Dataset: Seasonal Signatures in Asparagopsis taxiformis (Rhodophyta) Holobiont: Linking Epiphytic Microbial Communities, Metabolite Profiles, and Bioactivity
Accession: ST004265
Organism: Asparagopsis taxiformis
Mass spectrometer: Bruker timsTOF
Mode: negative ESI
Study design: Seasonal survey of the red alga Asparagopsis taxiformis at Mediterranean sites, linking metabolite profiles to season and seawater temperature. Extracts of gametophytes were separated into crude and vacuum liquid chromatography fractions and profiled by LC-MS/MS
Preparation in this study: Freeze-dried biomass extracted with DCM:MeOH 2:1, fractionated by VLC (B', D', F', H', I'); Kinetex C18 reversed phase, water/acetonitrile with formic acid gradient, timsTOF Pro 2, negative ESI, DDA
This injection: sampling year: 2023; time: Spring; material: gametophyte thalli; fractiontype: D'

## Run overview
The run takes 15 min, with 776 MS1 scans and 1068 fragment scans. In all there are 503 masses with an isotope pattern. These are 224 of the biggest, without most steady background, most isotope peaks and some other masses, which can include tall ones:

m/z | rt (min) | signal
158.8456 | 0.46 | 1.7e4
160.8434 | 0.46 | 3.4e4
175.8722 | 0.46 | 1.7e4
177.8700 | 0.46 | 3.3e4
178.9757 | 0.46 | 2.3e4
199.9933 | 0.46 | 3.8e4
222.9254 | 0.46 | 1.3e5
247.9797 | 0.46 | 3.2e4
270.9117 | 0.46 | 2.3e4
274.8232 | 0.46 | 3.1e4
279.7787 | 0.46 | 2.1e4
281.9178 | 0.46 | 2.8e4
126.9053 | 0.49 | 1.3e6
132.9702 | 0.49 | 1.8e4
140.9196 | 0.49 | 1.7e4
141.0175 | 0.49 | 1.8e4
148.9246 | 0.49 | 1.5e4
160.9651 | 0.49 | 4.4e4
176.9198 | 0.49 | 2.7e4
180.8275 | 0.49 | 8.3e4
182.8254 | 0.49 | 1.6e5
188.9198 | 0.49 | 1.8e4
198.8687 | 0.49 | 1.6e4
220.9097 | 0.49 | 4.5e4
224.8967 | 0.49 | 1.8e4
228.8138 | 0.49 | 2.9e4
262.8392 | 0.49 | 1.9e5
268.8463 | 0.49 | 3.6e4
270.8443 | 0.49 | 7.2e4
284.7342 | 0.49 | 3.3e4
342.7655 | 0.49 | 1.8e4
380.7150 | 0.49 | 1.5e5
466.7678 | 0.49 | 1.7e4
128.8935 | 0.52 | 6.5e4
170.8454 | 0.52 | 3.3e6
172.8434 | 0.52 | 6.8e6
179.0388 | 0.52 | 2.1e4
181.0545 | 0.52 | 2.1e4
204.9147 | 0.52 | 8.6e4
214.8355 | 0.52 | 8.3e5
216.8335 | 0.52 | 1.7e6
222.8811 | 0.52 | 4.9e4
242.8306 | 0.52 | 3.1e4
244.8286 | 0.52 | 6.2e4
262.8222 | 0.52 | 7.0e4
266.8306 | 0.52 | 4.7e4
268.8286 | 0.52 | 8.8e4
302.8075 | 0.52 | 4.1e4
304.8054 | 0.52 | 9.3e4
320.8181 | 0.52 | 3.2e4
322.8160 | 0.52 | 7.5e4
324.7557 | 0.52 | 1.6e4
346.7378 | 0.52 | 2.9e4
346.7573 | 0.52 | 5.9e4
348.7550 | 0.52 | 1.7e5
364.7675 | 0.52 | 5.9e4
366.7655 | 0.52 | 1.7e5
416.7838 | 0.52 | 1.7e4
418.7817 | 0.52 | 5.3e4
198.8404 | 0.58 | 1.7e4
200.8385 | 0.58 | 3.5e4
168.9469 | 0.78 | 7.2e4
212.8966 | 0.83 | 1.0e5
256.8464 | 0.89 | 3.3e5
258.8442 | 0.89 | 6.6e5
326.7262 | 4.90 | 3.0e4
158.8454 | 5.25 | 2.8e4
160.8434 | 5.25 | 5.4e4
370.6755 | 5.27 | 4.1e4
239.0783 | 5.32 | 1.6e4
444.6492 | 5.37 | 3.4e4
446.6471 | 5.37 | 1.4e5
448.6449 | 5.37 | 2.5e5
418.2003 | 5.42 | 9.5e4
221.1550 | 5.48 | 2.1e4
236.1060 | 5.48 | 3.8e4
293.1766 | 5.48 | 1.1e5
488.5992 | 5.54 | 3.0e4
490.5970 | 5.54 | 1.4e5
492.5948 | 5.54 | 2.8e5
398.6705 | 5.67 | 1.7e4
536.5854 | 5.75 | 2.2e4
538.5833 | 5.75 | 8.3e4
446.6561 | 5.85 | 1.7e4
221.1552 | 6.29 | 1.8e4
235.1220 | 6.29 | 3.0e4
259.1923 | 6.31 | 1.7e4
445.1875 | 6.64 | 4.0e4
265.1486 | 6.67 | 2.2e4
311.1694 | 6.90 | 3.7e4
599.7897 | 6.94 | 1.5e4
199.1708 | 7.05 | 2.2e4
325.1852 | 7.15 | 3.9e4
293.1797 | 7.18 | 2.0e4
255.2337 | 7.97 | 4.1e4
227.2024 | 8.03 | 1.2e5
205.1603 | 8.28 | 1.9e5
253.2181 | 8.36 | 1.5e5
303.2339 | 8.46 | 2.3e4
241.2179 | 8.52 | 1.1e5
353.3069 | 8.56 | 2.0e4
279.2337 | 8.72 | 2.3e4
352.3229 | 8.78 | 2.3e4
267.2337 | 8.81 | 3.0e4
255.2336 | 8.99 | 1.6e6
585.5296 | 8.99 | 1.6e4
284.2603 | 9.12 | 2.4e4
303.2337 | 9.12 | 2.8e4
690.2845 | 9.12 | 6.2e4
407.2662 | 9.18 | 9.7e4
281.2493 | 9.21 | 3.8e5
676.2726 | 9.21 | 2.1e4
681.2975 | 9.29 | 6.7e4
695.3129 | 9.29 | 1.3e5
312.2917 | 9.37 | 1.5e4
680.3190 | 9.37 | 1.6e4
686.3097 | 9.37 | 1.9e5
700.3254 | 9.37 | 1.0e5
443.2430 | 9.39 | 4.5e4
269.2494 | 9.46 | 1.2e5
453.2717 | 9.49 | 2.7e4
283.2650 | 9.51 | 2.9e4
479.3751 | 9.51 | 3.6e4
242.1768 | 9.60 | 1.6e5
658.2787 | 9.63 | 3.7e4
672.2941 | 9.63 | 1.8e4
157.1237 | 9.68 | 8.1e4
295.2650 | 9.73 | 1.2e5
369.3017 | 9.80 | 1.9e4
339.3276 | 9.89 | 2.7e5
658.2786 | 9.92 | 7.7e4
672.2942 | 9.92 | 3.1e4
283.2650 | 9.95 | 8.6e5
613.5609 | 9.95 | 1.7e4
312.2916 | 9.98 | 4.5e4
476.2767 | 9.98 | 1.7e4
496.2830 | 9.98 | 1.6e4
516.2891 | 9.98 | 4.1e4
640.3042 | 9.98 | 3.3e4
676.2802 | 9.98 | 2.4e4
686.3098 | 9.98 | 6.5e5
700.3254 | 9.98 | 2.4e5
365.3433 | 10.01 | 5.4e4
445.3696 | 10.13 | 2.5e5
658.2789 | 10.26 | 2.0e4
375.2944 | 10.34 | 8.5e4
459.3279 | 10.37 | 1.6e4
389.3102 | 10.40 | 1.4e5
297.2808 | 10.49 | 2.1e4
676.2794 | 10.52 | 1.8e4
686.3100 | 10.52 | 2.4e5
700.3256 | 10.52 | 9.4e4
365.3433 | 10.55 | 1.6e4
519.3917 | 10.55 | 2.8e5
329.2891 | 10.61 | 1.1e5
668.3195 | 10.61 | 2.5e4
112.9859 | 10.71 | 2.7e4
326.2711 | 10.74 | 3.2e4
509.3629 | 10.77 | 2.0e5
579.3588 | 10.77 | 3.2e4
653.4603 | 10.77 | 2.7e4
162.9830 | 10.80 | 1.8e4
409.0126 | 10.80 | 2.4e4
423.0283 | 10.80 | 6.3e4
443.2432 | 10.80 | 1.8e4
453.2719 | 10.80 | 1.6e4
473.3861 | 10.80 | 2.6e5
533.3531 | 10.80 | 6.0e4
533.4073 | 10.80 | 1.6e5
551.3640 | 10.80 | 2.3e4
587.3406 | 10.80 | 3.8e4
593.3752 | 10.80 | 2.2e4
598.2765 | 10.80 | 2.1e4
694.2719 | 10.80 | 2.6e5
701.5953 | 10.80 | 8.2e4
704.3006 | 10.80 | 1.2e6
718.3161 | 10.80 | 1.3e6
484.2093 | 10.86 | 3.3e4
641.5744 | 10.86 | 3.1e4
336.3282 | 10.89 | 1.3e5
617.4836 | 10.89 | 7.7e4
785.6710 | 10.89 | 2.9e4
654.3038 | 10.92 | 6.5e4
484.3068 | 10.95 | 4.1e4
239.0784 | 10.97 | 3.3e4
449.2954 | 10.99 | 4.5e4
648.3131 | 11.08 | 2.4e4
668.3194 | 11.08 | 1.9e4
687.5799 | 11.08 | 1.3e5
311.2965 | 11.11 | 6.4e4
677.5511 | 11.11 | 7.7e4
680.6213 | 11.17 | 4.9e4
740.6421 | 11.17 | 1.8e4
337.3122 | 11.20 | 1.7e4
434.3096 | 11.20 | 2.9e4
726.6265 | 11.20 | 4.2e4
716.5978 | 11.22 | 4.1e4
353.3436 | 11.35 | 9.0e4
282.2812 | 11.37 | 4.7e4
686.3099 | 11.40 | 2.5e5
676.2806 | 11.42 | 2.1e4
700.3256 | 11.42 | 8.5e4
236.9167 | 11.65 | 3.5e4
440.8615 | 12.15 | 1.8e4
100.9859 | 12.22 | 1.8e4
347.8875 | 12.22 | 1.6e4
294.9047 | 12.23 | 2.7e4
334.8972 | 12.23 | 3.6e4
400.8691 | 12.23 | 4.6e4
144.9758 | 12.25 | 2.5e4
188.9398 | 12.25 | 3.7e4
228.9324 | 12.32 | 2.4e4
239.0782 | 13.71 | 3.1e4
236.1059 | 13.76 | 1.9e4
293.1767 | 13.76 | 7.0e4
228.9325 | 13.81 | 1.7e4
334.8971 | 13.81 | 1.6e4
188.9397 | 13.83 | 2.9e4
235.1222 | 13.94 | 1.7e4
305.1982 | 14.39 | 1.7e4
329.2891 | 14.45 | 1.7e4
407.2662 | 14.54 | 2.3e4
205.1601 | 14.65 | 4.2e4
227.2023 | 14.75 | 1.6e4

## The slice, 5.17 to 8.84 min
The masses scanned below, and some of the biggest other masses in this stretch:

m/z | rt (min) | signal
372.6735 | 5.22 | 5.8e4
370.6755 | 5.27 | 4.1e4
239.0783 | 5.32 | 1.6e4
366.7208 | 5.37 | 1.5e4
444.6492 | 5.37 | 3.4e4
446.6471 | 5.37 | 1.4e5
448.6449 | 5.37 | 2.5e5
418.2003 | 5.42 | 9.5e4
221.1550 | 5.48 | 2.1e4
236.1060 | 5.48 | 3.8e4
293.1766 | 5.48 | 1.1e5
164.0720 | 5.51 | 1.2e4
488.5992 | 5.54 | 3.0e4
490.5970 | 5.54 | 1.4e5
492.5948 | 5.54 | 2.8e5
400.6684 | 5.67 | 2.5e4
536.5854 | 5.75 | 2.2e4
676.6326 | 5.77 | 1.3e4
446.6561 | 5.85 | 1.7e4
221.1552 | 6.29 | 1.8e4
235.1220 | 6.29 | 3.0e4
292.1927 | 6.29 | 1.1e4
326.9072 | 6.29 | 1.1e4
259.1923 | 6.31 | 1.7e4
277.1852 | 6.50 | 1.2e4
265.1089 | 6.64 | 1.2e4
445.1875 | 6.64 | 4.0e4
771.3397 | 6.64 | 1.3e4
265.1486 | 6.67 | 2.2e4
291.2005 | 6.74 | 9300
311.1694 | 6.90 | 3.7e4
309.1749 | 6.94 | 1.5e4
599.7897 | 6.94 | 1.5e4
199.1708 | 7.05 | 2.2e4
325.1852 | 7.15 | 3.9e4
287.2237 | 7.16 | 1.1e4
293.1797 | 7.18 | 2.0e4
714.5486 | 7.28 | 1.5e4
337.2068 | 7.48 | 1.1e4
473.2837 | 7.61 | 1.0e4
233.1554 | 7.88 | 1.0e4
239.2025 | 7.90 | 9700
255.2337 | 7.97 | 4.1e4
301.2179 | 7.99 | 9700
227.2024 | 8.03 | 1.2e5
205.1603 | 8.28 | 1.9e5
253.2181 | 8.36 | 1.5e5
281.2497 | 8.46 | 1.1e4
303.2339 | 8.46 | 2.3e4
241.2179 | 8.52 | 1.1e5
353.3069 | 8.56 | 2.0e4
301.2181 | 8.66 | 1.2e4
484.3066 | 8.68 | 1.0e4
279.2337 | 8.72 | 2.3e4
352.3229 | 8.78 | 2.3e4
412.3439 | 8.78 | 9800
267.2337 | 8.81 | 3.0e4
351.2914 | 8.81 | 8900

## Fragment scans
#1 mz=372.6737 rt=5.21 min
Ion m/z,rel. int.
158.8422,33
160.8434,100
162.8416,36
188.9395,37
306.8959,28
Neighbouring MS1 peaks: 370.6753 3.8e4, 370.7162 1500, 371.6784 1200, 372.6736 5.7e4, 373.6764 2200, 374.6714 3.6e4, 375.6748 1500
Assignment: Reads as inorganic or metal-containing ion. This scan alone may not settle the call. (p = 0.78)

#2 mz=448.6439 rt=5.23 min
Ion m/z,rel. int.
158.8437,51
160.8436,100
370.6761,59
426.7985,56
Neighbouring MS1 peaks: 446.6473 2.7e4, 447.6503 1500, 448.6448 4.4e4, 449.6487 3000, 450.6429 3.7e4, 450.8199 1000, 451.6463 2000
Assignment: Reads as inorganic or metal-containing ion. This scan alone may not settle the call. (p = 0.78)

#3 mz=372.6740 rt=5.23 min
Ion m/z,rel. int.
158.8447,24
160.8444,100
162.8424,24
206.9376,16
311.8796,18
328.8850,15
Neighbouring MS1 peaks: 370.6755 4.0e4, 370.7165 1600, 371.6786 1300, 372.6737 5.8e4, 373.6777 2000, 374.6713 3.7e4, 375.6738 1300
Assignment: Reads as inorganic or metal-containing ion. This scan alone may not settle the call. (p = 0.78)

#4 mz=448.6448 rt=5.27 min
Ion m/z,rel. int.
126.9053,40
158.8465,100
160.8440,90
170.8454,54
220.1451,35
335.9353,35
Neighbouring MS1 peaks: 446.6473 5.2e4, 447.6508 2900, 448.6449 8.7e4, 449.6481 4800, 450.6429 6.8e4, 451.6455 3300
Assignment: Reads as inorganic or metal-containing ion. This scan alone may not settle the call. (p = 0.78)

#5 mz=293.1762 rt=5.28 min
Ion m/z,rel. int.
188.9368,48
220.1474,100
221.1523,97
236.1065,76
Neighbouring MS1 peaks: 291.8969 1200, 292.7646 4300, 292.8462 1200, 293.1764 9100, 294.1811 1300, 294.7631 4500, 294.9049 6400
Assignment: [M-H]- of C17H26O4; a weak lead is CC(C)(C)C1=CC(O)(CCC(=O)O)C=C(C(C)(C)C)C1=O or something close to it. (p = 0.51).
Annotated peaks: m/z 236.1065 C13H16O4-• | m/z 220.1474 C14H20O2-•
Candidates for C17H26O4 [M-H]-, with the chance of each: CC(C)(C)C1=CC(O)(CCC(=O)O)C=C(C(C)(C)C)C1=O, p=0.43 | 2-(3,5-ditert-butyl-4-hydroxyphenoxy)propanoic acid, CC(Oc1cc(C(C)(C)C)c(O)c(C(C)(C)C)c1)C(=O)O, p=0.10 | none of these, p=0.47

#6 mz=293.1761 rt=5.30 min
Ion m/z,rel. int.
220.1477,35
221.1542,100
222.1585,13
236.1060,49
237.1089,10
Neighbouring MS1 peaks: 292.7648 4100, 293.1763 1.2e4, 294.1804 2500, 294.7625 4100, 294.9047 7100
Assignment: [M-H]- of C17H26O4; a weak lead is CC(C)(C)C1=CC(O)(CCC(=O)O)C=C(C(C)(C)C)C1=O or something close to it. (p = 0.51).
Annotated peaks: m/z 236.1060 C13H16O4-• | m/z 221.1542 C14H21O2- | m/z 220.1477 C14H20O2-•
Candidates for C17H26O4 [M-H]-, with the chance of each: CC(C)(C)C1=CC(O)(CCC(=O)O)C=C(C(C)(C)C)C1=O, p=0.44 | 2-(3,5-ditert-butyl-4-hydroxyphenoxy)propanoic acid, CC(Oc1cc(C(C)(C)C)c(O)c(C(C)(C)C)c1)C(=O)O, p=0.10 | none of these, p=0.46

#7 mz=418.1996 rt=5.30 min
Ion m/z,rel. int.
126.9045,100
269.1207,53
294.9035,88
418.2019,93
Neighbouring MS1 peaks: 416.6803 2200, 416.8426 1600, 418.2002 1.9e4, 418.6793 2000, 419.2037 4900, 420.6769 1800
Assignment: The ion is C22H24N7O2-. This scan alone may not settle the call. Much of the strong signal is not assigned to this ion.

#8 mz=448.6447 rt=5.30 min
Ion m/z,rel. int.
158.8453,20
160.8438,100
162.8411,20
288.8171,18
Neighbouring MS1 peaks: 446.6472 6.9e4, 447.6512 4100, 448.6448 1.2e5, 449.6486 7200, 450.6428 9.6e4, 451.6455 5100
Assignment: Reads as inorganic or metal-containing ion. (p = 0.80)

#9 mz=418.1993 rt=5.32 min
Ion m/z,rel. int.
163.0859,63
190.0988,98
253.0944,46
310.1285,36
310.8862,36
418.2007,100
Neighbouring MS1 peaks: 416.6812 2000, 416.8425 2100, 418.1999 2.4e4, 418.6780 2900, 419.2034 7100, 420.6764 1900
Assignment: Likely formula C22H25N7O2 ([M-H]-, ion C22H24N7O2-). This scan alone may not settle the call. (p = 0.71).
Annotated peaks: m/z 418.2007 C22H24N7O2- (precursor) | m/z 190.0988 C10H12N3O- | m/z 163.0859 C7H9N5-•
Candidates for C22H25N7O2 [M-H]-, with the chance of each: Cn1cc(-c2[nH]c3cc(NC(=O)C(N)C4CCCCC4)cc4c3c2C=NNC4=O)cn1, p=0.28 | none of these, p=0.72

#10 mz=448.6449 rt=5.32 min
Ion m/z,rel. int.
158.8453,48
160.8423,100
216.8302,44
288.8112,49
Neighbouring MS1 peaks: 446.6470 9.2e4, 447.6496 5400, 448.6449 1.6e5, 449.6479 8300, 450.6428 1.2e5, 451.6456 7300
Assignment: Reads as inorganic or metal-containing ion. This scan alone may not settle the call. (p = 0.78)

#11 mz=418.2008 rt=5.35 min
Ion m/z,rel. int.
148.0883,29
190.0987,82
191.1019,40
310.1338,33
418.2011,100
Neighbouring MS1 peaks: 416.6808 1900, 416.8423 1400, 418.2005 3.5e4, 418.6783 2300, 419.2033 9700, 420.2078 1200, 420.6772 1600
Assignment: Ion formula probably C22H24N7O2-. (p = 0.54).
Annotated peaks: m/z 418.2011 C22H24N7O2- (precursor) | m/z 190.0987 C10H12N3O- | m/z 148.0883 C8H10N3-
Candidates for C22H25N7O2 [M-H]-, with the chance of each: Cn1cc(-c2[nH]c3cc(NC(=O)C(N)C4CCCCC4)cc4c3c2C=NNC4=O)cn1, p=0.34 | none of these, p=0.66

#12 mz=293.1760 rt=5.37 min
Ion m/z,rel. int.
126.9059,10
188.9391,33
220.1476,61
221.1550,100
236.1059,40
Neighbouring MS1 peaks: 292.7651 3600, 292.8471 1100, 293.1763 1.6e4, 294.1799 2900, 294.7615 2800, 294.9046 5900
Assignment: [M-H]- of C17H26O4; a weak lead is CC(C)(C)C1=CC(O)(CCC(=O)O)C=C(C(C)(C)C)C1=O or something close to it. (p = 0.51).
Annotated peaks: m/z 236.1059 C13H16O4-• | m/z 221.1550 C14H21O2- | m/z 220.1476 C14H20O2-•
Candidates for C17H26O4 [M-H]-, with the chance of each: CC(C)(C)C1=CC(O)(CCC(=O)O)C=C(C(C)(C)C)C1=O, p=0.43 | 2-(3,5-ditert-butyl-4-hydroxyphenoxy)propanoic acid, CC(Oc1cc(C(C)(C)C)c(O)c(C(C)(C)C)c1)C(=O)O, p=0.10 | none of these, p=0.47

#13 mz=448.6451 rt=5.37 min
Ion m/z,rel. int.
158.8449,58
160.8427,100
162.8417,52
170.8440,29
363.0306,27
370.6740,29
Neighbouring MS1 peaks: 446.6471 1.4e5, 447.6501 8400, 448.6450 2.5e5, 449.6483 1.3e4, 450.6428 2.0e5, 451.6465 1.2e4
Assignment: Reads as inorganic or metal-containing ion. (p = 0.80)

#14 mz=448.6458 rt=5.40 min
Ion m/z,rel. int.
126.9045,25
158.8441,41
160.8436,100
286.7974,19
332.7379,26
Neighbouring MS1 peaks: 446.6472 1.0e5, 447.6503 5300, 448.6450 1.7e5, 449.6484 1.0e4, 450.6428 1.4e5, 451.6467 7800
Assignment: Reads as inorganic or metal-containing ion. (p = 0.80)

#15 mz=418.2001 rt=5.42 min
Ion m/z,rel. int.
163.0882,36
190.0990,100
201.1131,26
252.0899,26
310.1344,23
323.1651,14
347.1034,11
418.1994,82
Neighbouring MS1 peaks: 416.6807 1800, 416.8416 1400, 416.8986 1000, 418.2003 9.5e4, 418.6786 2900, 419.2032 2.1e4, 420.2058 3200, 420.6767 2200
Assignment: Likely formula C22H25N7O2 ([M-H]-, ion C22H24N7O2-). (p = 0.74).
Annotated peaks: m/z 418.1994 C22H24N7O2- (precursor) | m/z 323.1651 C19H21N3O2-• | m/z 252.0899 C13H10N5O- | m/z 190.0990 C10H12N3O- | m/z 163.0882 C9H11N2O-

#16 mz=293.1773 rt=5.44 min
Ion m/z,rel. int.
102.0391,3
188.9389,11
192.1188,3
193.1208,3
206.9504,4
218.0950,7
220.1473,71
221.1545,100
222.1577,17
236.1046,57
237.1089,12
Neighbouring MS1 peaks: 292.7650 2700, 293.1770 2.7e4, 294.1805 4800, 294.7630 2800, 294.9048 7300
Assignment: [M-H]- of C17H26O4; a weak lead is CC(C)(C)C1=CC(O)(CCC(=O)O)C=C(C(C)(C)C)C1=O or something close to it. (p = 0.51).
Annotated peaks: m/z 236.1046 C13H16O4-• | m/z 221.1545 C14H21O2- | m/z 220.1473 C14H20O2-•
Candidates for C17H26O4 [M-H]-, with the chance of each: CC(C)(C)C1=CC(O)(CCC(=O)O)C=C(C(C)(C)C)C1=O, p=0.43 | 2-(3,5-ditert-butyl-4-hydroxyphenoxy)propanoic acid, CC(Oc1cc(C(C)(C)C)c(O)c(C(C)(C)C)c1)C(=O)O, p=0.10 | none of these, p=0.47

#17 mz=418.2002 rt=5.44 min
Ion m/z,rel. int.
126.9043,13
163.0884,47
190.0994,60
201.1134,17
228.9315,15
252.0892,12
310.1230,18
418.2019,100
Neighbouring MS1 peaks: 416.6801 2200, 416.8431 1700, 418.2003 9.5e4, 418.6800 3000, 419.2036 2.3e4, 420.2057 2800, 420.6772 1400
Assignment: Likely formula C22H25N7O2 ([M-H]-, ion C22H24N7O2-). (p = 0.72).
Annotated peaks: m/z 418.2019 C22H24N7O2- (precursor) | m/z 310.1230 C20H14N4-• | m/z 252.0892 C13H10N5O- | m/z 190.0994 C10H12N3O- | m/z 163.0884 C9H11N2O-

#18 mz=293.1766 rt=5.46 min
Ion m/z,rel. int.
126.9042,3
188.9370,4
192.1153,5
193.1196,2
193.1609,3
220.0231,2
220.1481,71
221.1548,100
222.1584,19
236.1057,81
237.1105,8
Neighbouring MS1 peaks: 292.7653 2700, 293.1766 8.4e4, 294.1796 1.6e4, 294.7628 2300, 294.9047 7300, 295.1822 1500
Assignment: The ion is C17H25O4-. This scan alone may not settle the call. (p = 0.97).
Annotated peaks: m/z 236.1057 C13H16O4-• | m/z 221.1548 C14H21O2-

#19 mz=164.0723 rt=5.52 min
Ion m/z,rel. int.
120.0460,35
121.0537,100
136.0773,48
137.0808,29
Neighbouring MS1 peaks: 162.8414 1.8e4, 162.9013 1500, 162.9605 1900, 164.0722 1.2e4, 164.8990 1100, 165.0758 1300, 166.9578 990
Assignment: Likely formula C9H11NO2 ([M-H]-, ion C9H10NO2-). (p = 0.99).
Annotated peaks: m/z 136.0773 C8H10NO- | m/z 121.0537 C7H7NO-• | m/z 120.0460 C7H6NO-

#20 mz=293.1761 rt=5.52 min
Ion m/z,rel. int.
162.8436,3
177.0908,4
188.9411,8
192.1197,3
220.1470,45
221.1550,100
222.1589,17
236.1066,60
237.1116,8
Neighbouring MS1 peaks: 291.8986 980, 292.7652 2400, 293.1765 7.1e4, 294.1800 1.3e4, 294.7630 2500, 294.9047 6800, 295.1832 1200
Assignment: [M-H]- of C17H26O4; a weak lead is CC(C)(C)C1=CC(O)(CCC(=O)O)C=C(C(C)(C)C)C1=O or something close to it. (p = 0.51).
Annotated peaks: m/z 221.1550 C14H21O2- | m/z 220.1470 C14H20O2-•
Candidates for C17H26O4 [M-H]-, with the chance of each: CC(C)(C)C1=CC(O)(CCC(=O)O)C=C(C(C)(C)C)C1=O, p=0.44 | 2-(3,5-ditert-butyl-4-hydroxyphenoxy)propanoic acid, CC(Oc1cc(C(C)(C)C)c(O)c(C(C)(C)C)c1)C(=O)O, p=0.10 | none of these, p=0.46

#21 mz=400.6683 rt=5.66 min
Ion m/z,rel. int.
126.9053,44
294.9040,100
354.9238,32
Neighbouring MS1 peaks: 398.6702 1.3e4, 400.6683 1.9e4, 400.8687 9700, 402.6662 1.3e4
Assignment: Reads as inorganic or metal-containing ion. This scan alone may not settle the call. (p = 0.78)

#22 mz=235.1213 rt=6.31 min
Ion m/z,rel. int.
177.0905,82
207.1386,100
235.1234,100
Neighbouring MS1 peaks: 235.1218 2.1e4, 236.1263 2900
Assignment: Ion formula probably C11H15N4O2-. This scan alone may not settle the call.

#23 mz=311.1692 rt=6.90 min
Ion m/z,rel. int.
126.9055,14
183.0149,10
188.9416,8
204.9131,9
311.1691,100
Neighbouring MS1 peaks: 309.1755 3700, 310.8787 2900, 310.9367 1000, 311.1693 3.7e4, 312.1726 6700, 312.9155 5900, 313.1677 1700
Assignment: Ion formula probably C17H27O3S-. This scan alone may not settle the call.

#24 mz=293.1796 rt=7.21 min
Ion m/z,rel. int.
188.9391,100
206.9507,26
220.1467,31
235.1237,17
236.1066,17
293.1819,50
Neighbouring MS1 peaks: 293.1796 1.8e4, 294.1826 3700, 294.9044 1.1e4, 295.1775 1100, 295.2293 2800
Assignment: The ion is C14H29O4S-. This scan alone may not settle the call. Much of the strong signal is not assigned to this ion.

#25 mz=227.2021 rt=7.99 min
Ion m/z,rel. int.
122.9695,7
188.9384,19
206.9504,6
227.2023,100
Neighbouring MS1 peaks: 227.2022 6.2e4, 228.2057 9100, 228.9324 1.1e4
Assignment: The ion is C14H27O2-.

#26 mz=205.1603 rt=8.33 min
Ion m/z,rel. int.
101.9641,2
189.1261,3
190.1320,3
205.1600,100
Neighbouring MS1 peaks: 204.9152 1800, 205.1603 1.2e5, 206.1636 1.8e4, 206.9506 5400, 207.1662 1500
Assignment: Likely formula C14H22O ([M-H]-, ion C14H21O-).

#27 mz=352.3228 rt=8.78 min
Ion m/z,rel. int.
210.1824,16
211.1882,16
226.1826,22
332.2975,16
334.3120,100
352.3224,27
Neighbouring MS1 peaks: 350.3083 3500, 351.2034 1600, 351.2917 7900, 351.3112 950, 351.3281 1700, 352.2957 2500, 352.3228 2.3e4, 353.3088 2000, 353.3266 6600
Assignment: Likely formula C22H43NO2 ([M-H]-, ion C22H42NO2-). (p = 0.85).
Annotated peaks: m/z 352.3224 C22H42NO2- (precursor) | m/z 334.3120 C22H40NO-

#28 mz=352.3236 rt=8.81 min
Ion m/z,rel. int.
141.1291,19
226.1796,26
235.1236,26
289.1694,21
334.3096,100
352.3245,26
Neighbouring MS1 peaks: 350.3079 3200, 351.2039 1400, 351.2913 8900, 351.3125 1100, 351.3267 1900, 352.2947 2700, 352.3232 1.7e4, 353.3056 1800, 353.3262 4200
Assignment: The ion is C22H42NO2-. This scan alone may not settle the call.

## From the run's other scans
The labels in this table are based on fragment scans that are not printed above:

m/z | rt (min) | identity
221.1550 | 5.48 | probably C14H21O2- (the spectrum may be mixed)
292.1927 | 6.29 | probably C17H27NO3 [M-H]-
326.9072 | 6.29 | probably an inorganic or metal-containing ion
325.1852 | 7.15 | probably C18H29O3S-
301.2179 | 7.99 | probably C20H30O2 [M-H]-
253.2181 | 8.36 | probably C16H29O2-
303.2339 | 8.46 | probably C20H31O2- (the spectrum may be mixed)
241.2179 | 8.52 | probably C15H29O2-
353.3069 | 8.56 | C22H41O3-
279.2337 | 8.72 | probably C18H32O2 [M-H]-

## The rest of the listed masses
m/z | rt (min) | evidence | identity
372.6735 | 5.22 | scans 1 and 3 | probably an inorganic or metal-containing ion
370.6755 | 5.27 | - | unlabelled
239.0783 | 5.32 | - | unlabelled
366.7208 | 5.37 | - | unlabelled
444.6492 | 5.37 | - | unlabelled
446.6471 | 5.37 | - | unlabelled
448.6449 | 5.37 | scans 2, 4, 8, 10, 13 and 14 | probably an inorganic or metal-containing ion
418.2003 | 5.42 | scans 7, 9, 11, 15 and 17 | probably C22H25N7O2 [M-H]-
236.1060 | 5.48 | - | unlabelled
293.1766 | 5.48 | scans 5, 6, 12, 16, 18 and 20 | tentatively CC(C)(C)C1=CC(O)(CCC(=O)O)C=C(C(C)(C)C)C1=O or an isomer, C17H26O4 [M-H]-, usually a lab contaminant
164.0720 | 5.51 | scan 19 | probably C9H11NO2 [M-H]-
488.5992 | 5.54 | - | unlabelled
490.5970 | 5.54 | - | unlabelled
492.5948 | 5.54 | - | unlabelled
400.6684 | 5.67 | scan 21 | probably an inorganic or metal-containing ion
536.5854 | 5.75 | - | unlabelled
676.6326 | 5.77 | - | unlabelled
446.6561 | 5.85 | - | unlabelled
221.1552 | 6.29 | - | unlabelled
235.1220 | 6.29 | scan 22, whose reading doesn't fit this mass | unlabelled
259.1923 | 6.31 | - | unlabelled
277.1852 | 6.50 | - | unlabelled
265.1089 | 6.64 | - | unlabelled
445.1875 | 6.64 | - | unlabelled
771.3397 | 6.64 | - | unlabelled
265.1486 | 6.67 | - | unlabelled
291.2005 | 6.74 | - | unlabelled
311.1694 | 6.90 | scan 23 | tentatively C17H27O3S-
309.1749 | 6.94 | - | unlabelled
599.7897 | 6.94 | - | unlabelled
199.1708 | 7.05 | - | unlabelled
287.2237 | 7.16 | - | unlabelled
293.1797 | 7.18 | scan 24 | probably C14H29O4S- (the spectrum may be mixed)
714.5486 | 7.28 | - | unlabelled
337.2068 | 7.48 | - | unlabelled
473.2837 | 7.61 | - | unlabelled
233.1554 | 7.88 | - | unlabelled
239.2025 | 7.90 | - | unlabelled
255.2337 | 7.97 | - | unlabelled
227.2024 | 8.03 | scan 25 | probably C14H27O2-
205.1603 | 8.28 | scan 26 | probably C14H22O [M-H]-
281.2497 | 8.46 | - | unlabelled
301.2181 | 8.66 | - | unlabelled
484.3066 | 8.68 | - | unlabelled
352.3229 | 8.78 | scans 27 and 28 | probably C22H43NO2 [M-H]-
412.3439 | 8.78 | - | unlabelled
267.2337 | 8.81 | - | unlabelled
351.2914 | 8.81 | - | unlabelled